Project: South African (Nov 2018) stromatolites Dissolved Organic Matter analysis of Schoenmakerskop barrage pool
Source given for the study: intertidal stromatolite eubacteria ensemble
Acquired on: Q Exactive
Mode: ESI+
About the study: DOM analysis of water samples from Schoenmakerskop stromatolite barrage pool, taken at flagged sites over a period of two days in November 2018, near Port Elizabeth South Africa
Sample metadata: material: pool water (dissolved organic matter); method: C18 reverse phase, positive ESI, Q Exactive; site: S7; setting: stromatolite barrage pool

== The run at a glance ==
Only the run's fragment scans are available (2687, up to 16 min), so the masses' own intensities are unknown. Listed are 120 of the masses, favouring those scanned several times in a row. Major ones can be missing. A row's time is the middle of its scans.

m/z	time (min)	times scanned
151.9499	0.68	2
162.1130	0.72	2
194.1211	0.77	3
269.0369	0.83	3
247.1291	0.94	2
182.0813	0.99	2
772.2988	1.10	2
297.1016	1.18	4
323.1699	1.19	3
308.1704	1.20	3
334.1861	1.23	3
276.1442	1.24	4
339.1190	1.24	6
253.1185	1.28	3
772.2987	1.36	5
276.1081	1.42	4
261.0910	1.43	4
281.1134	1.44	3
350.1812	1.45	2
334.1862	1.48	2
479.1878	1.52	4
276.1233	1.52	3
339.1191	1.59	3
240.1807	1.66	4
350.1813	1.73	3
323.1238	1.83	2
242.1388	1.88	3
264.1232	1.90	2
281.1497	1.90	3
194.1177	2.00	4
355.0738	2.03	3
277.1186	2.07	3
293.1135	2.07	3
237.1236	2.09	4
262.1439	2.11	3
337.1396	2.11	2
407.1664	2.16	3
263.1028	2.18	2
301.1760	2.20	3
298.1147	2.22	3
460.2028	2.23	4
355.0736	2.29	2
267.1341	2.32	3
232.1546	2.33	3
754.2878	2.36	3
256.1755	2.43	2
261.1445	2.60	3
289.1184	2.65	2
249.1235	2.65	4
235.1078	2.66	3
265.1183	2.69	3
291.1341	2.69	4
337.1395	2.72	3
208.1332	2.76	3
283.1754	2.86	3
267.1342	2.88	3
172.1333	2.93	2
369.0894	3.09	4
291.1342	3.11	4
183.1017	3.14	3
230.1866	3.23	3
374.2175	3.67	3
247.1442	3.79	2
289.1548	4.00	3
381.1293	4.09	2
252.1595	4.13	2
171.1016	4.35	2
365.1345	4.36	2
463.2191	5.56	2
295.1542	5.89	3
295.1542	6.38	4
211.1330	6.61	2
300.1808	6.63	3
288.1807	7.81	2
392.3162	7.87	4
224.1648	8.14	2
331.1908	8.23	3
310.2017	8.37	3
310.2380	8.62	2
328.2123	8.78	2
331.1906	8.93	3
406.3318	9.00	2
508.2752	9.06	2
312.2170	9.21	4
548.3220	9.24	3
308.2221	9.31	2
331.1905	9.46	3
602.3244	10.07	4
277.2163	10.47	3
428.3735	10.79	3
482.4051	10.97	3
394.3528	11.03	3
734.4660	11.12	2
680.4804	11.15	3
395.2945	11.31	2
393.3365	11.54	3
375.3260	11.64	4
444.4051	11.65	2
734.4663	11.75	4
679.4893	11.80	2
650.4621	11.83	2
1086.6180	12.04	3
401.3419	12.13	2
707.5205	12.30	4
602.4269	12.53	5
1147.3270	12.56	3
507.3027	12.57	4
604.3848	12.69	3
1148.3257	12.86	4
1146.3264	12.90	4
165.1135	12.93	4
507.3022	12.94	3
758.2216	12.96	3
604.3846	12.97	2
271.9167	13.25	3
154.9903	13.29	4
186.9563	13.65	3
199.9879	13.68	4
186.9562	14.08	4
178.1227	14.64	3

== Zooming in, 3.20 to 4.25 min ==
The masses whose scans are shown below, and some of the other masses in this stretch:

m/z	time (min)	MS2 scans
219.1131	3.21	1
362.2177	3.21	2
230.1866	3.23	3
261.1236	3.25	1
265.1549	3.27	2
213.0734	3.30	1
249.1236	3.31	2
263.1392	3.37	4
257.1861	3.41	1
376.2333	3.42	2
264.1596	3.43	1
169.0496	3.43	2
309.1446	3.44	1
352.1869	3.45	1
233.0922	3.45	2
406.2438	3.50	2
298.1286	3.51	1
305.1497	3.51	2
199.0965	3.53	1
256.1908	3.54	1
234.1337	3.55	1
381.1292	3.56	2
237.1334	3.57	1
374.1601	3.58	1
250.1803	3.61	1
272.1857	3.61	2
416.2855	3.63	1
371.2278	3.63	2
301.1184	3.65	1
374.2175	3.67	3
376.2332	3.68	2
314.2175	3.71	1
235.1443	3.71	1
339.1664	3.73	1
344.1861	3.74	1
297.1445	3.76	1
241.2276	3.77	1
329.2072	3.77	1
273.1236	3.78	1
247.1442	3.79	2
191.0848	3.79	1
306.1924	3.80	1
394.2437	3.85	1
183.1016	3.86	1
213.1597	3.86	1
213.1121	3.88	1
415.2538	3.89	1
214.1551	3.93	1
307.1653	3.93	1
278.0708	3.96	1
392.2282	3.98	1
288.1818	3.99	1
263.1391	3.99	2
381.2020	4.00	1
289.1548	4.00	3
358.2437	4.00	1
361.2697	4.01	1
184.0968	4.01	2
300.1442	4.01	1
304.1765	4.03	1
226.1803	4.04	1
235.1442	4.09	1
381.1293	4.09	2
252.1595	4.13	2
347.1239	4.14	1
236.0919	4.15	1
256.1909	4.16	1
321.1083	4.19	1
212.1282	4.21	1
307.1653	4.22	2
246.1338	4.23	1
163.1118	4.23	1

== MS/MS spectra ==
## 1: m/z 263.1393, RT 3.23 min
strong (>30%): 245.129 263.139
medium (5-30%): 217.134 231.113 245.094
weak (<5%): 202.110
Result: Likely formula C14H18N2O3 ([M+H]+, ion C14H19N2O3+).
Assigned peaks: 217.134 C13H17N2O+ (CH2O2 lost); 231.113 C13H15N2O2+ (CH4O lost); 245.129 C14H17N2O2+ (H2O lost); 263.139 precursor

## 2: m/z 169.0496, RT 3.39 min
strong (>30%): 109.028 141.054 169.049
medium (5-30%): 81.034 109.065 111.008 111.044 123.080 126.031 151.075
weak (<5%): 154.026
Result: Ion formula C8H9O4+; adduct and structure open.
Assigned peaks: 81.034 C5H5O+ (C3H4O3 lost); 109.028 C6H5O2+ (C2H4O2 lost); 111.008 C5H3O3+ (C3H6O lost); 111.044 C6H7O2+ (C2H2O2 lost); 126.031 C6H6O3+•; 141.054 C7H9O3+ (CO lost); 169.049 precursor

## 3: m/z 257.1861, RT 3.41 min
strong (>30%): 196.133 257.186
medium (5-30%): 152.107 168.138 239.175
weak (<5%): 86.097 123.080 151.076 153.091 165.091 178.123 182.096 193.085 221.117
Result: Likely formula C13H24N2O3 ([M+H]+, ion C13H25N2O3+).
Assigned peaks: 86.097 C5H12N+; 152.107 C9H14NO+; 153.091 C9H13O2+; 165.091 C10H13O2+; 168.138 C10H18NO+ (C3H7NO2 lost); 178.123 C11H16NO+; 196.133 C11H18NO2+ (C2H7NO lost); 239.175 C13H23N2O2+ (H2O lost); 257.186 precursor

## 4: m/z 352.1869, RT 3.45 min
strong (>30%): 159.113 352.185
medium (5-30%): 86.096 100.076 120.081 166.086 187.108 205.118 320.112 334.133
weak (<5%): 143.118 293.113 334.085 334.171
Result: Likely formula C17H25N3O5 ([M+H]+, ion C17H26N3O5+).
Assigned peaks: 86.096 C5H12N+; 100.076 C5H10NO+; 120.081 C8H10N+; 143.118 C7H15N2O+; 159.113 C7H15N2O2+; 166.086 C9H12NO2+; 187.108 C8H15N2O3+; 205.118 C8H17N2O4+; 293.113 C14H17N2O5+ (C3H9N lost); 352.185 precursor

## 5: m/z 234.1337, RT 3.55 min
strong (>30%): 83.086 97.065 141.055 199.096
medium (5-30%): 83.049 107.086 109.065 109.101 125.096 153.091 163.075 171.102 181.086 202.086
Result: Likely formula C10H16O5 ([M+NH4]+, ion C10H20NO5+).
Assigned peaks: 83.049 C5H7O+; 83.086 C6H11+; 97.065 C6H9O+; 107.086 C8H11+; 109.065 C7H9O+; 109.101 C8H13+; 125.096 C8H13O+; 141.055 C7H9O3+; 153.091 C9H13O2+; 163.075 C10H11O2+; 171.102 C9H15O3+ (CH5NO2 lost); 181.086 C10H13O3+ (2 H2O + NH3 lost); 199.096 C10H15O4+ (H2O + NH3 lost)

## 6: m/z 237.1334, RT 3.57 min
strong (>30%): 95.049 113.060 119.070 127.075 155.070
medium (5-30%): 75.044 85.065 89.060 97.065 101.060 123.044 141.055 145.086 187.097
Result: Likely formula C10H20O6 ([M+H]+, ion C10H21O6+).
Assigned peaks: 75.044 C3H7O2+; 85.065 C5H9O+; 89.060 C4H9O2+; 95.049 C6H7O+; 97.065 C6H9O+; 101.060 C5H9O2+; 113.060 C6H9O2+; 119.070 C5H11O3+; 123.044 C7H7O2+; 127.075 C7H11O2+; 141.055 C7H9O3+; 155.070 C8H11O3+; 187.097 C9H15O4+

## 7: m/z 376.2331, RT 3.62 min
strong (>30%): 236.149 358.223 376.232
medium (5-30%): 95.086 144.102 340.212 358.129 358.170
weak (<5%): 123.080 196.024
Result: A weak lead: LDGTS 8:1;O, C18H33NO7, [M+H]+.
Assigned peaks: 95.086 C7H11+; 144.102 C7H14NO2+; 236.149 C10H22NO5+; 340.212 C18H30NO5+ (2 H2O lost); 358.223 C18H32NO6+ (H2O lost); 376.232 precursor

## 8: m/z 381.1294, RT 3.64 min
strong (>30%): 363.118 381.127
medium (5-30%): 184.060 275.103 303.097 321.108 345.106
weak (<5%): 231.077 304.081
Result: Likely formula C17H20N2O8 ([M+H]+, ion C17H21N2O8+).
Assigned peaks: 184.060 C8H10NO4+; 231.077 C12H11N2O3+; 275.103 C14H15N2O4+; 303.097 C15H15N2O5+ (C2H6O3 lost); 304.081 C15H14NO6+ (C2H7NO2 lost); 321.108 C15H17N2O6+ (C2H4O2 lost); 363.118 C17H19N2O7+ (H2O lost); 381.127 precursor

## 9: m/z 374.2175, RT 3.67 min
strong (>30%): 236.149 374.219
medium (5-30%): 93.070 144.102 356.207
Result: A weak lead: LDGTS 8:2;O, C18H31NO7, [M+H]+.
Assigned peaks: 93.070 C7H9+; 144.102 C7H14NO2+; 236.149 C10H22NO5+; 356.207 C18H30NO6+ (H2O lost); 374.219 precursor

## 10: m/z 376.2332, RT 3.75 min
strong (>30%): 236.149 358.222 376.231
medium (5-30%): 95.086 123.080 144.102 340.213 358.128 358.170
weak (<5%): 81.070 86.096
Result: A weak lead: LDGTS 8:1;O, C18H33NO7, [M+H]+.
Assigned peaks: 81.070 C6H9+; 86.096 C5H12N+; 95.086 C7H11+; 144.102 C7H14NO2+; 236.149 C10H22NO5+; 358.222 C18H32NO6+ (H2O lost); 376.231 precursor

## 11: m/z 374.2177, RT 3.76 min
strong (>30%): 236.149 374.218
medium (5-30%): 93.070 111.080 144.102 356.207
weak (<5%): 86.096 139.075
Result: A weak lead: LDGTS 8:2;O, C18H31NO7, [M+H]+.
Assigned peaks: 86.096 C5H12N+; 93.070 C7H9+; 111.080 C7H11O+; 139.075 C8H11O2+; 144.102 C7H14NO2+; 236.149 C10H22NO5+; 356.207 C18H30NO6+ (H2O lost); 374.218 precursor

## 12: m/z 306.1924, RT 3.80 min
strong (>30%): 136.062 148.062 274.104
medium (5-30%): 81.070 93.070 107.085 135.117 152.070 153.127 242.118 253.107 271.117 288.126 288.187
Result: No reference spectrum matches. No formula scored well. By mass alone: 153.127 C10H17O+, 148.062 C6H6N5+, 136.062 C5H6N5+, 135.117 C10H15+, 107.085 C8H11+, 93.070 C7H9+, 81.070 C6H9+.

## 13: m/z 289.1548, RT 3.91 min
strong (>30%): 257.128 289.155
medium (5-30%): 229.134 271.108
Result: [M+H]+ of C16H20N2O3; best candidate, uncertain: COC(=O)c1ccc(C)cc1C1=NC(C)(C(C)C)C(=O)N1.
Ranked candidates for C16H20N2O3 [M+H]+: COC(=O)c1ccc(C)cc1C1=NC(C)(C(C)C)C(=O)N1, p=0.62; Imazamethabenz methyl (meta), COC(=O)c1cc(C)ccc1C1=NC(C)(C(C)C)C(=O)N1, p=0.16; Rollipyrrole, C=CC1=C(C)C(=O)NC1(C=C1NC(=O)C(CC)=C1C)OC, p=0.06; CCC1=C(C)C(=O)NC1=Cc1[nH]c(C)c(C(=O)OC)c1C, p=0.04; other, p=0.12
Assigned peaks: 229.134 C14H17N2O+ (C2H4O2 lost); 257.128 C15H17N2O2+ (CH4O lost); 289.155 precursor

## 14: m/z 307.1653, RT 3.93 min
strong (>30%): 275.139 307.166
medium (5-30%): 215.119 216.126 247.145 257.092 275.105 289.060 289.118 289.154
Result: Likely formula C16H22N2O4 ([M+H]+, ion C16H23N2O4+).
Ranked candidates for C16H22N2O4 [M+H]+: Diatretol, COC1(CC(C)C)NC(=O)C(O)(Cc2ccccc2)NC1=O, p=0.23; other, p=0.77
Assigned peaks: 216.126 C13H16N2O+•; 247.145 C14H19N2O2+ (C2H4O2 lost); 275.139 C15H19N2O3+ (CH4O lost); 289.154 C16H21N2O3+ (H2O lost); 307.166 precursor

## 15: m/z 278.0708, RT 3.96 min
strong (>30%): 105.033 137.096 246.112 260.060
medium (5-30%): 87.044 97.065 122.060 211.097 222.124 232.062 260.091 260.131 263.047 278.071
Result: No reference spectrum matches. Tentative formulas, best first: C12H18Cl2NO2+, score 0.11. Mass differences fit H2O to 260.060. By mass alone: 137.096 C9H13O+, 122.060 C7H8NO+, 97.065 C6H9O+, 87.044 C4H7O2+.

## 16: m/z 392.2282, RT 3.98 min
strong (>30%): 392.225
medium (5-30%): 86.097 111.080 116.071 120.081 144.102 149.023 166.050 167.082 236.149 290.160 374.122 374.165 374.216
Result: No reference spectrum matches. No formula scored well. By mass alone: 167.082 C8H11N2O2+, 144.102 C7H14NO2+, 120.081 C8H10N+, 116.071 C5H10NO2+, 111.080 C7H11O+, 86.097 C5H12N+.

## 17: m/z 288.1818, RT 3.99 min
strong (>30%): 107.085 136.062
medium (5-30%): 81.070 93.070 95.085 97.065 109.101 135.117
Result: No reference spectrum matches. Tentative formulas, best first: C15H22N5O+, score 0.80. Top candidate: [M+H]+ of C15H21N5O. If C15H22N5O+: peaks explained: 136.062 C5H6N5+, 135.117 C10H15+, 109.101 C8H13+, 107.085 C8H11+, 97.065 C6H9O+, 95.085 C7H11+, 93.070 C7H9+, 81.070 C6H9+.

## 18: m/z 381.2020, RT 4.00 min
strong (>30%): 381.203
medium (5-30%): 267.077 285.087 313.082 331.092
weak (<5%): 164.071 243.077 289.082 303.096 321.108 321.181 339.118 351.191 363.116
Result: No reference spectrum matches. No formula scored well. Mass differences fit CH2O to 351.191, C2H4O2 to 321.181.

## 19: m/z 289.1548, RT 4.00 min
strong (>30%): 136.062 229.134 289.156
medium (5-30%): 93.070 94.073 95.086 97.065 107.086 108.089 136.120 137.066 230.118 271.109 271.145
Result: Ion formula C16H21N2O3+; adduct and structure open. A better scan would help confirm this.

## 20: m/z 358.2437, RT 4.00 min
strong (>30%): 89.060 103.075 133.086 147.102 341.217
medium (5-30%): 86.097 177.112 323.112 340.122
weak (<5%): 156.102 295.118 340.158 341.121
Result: Likely COCCOCCOCCOCCOCCOCCOCCO (C15H32O8, [M+NH4]+). Likely class: Organooxygen compounds.
Ranked candidates for C15H32O8 [M+NH4]+: COCCOCCOCCOCCOCCOCCOCCO, p=0.74; other, p=0.26
Assigned peaks: 89.060 C4H9O2+; 103.075 C5H11O2+ (piece *CCOCCOC); 147.102 C7H15O3+ (piece *CCOCCOCCOC); 156.102 C8H14NO2+; 177.112 C8H17O4+; 341.217 C15H33O8+ (NH3 lost)

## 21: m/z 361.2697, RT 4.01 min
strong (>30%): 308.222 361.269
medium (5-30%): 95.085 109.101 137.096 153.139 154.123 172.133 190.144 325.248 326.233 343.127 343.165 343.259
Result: Likely formula C18H36N2O5 ([M+H]+, ion C18H37N2O5+).
Assigned peaks: 95.085 C7H11+; 109.101 C8H13+; 137.096 C9H13O+; 153.139 C9H17N2+; 154.123 C9H16NO+; 172.133 C9H18NO2+; 190.144 C9H20NO3+; 308.222 C18H30NO3+ (2 H2O + NH3 lost); 325.248 C18H33N2O3+ (2 H2O lost); 326.233 C18H32NO4+ (H2O + NH3 lost); 343.259 C18H35N2O4+ (H2O lost); 361.269 precursor

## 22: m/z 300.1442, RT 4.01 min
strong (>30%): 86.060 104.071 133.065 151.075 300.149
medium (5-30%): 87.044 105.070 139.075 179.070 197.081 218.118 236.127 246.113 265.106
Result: Ion formula C14H22NO6+; adduct and structure open.
Assigned peaks: 86.060 C4H8NO+; 87.044 C4H7O2+; 104.071 C4H10NO2+; 105.070 C8H9+; 133.065 C9H9O+; 139.075 C8H11O2+; 151.075 C9H11O2+; 179.070 C10H11O3+; 197.081 C10H13O4+; 218.118 C13H16NO2+; 236.127 C13H18NO3+ (CH2O2 + H2O lost); 246.113 C14H16NO3+ (3 H2O lost)

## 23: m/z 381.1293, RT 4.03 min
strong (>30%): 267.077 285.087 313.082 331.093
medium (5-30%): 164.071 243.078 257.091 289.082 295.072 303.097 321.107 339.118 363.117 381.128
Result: Likely formula C17H20N2O8 ([M+H]+, ion C17H21N2O8+).
Assigned peaks: 164.071 C9H10NO2+; 257.091 C14H13N2O3+; 267.077 C15H11N2O3+; 285.087 C15H13N2O4+; 289.082 C14H13N2O5+ (C3H8O3 lost); 295.072 C16H11N2O4+; 303.097 C15H15N2O5+ (C2H6O3 lost); 313.082 C16H13N2O5+; 321.107 C15H17N2O6+ (C2H4O2 lost); 331.093 C16H15N2O6+; 339.118 C15H19N2O7+ (C2H2O lost); 381.128 precursor

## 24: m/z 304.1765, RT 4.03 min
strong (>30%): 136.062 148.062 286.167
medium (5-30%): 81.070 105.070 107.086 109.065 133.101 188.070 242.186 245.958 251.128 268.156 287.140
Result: Best ion formula, uncertain: C14H26NO6+. This spectrum alone may not be enough to confirm it.

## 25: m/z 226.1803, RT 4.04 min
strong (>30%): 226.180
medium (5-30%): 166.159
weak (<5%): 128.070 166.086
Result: Best ion formula, uncertain: C13H24NO2+.
Assigned peaks: 128.070 C6H10NO2+ (C7H14 lost); 166.159 C11H20N+ (C2H4O2 lost); 226.180 precursor

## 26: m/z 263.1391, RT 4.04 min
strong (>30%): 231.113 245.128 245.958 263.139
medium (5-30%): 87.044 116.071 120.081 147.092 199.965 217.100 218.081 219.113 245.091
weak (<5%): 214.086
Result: Likely formula C14H18N2O3 ([M+H]+, ion C14H19N2O3+).
Assigned peaks: 87.044 C4H7O2+; 116.071 C5H10NO2+; 120.081 C8H10N+; 147.092 C9H11N2+; 214.086 C13H12NO2+; 218.081 C12H12NO3+ (C2H7N lost); 219.113 C12H15N2O2+ (C2H4O lost); 231.113 C13H15N2O2+ (CH4O lost); 245.128 C14H17N2O2+ (H2O lost); 263.139 precursor

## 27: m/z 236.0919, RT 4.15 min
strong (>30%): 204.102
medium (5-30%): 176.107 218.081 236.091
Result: Ion formula C12H14NO4+; adduct and structure open.

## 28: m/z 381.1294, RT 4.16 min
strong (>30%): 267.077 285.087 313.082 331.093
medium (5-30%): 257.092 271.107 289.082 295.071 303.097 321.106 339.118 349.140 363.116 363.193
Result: Likely formula C17H20N2O8 ([M+H]+, ion C17H21N2O8+).
Assigned peaks: 257.092 C14H13N2O3+; 267.077 C15H11N2O3+; 271.107 C15H15N2O3+; 285.087 C15H13N2O4+; 289.082 C14H13N2O5+ (C3H8O3 lost); 295.071 C16H11N2O4+; 303.097 C15H15N2O5+ (C2H6O3 lost); 313.082 C16H13N2O5+; 331.093 C16H15N2O6+; 339.118 C15H19N2O7+ (C2H2O lost)

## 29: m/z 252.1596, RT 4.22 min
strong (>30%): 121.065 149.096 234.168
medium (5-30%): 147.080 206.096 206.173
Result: Ion formula C14H22NO3+; adduct and structure open.
Assigned peaks: 121.065 C8H9O+; 147.080 C10H11O+; 149.096 C10H13O+

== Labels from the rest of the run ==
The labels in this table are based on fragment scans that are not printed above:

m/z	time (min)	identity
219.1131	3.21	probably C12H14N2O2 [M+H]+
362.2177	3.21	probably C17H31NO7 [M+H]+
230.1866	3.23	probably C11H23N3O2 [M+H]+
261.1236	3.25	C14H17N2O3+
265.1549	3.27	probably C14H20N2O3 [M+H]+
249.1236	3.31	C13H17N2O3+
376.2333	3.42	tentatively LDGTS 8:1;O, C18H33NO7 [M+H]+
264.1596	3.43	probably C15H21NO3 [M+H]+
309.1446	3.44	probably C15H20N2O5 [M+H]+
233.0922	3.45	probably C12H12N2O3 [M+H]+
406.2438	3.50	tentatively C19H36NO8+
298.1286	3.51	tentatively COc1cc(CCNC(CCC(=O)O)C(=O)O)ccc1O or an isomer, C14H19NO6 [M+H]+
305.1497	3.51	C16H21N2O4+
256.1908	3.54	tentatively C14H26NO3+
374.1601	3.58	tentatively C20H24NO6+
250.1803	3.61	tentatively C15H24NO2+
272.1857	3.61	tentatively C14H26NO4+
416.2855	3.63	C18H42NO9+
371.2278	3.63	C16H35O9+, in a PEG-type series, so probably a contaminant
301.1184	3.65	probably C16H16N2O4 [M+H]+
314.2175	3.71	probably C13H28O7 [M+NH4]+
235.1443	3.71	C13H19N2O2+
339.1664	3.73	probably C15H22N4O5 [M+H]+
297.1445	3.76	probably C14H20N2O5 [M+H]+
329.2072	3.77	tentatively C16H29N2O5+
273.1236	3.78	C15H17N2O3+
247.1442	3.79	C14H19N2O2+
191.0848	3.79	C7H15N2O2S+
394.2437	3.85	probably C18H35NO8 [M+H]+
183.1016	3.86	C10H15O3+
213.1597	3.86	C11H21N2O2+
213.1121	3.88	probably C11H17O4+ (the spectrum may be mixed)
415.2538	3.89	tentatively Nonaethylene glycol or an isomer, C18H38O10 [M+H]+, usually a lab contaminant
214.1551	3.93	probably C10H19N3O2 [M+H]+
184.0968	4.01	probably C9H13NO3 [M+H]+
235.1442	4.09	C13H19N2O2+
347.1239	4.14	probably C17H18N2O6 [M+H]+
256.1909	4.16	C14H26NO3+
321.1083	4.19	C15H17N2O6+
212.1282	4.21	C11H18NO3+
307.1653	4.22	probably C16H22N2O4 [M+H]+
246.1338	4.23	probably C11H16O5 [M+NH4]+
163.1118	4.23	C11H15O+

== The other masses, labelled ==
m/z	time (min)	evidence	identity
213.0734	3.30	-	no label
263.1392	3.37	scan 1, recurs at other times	probably C14H18N2O3 [M+H]+ (perhaps background, or a peak's tail)
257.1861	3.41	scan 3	probably C13H24N2O3 [M+H]+
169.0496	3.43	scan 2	C8H9O4+
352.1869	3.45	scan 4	probably C17H25N3O5 [M+H]+
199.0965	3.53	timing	probably [M+H-H2O]+ of the molecule that gives 234.1337 (C10H16O5)
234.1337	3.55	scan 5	probably C10H16O5 [M+NH4]+
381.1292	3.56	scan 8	probably C17H20N2O8 [M+H]+
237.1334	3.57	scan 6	probably C10H20O6 [M+H]+
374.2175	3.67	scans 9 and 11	tentatively LDGTS 8:2;O, C18H31NO7 [M+H]+
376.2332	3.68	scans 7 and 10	tentatively LDGTS 8:1;O, C18H33NO7 [M+H]+
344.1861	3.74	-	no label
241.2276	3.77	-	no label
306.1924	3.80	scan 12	no label
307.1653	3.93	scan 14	probably C16H22N2O4 [M+H]+
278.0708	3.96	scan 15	no label
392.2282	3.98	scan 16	no label
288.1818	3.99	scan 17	no label
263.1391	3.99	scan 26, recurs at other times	probably C14H18N2O3 [M+H]+ (perhaps background, or a peak's tail)
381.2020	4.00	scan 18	no label
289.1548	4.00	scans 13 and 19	tentatively COC(=O)c1ccc(C)cc1C1=NC(C)(C(C)C)C(=O)N1, C16H20N2O3 [M+H]+
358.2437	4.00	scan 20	likely COCCOCCOCCOCCOCCOCCOCCO, C15H32O8 [M+NH4]+, usually a lab contaminant
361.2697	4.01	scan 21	probably C18H36N2O5 [M+H]+
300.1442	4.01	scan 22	C14H22NO6+
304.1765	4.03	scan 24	tentatively C14H26NO6+
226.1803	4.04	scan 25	tentatively C13H24NO2+
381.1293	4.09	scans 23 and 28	probably C17H20N2O8 [M+H]+
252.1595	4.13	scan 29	C14H22NO3+
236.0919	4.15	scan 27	probably C12H14NO4+

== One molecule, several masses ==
- At 3.55 min, 2 masses probably come from one molecule, C10H16O5: 234.1337 [M+NH4]+ and 199.0965 [M+H-H2O]+.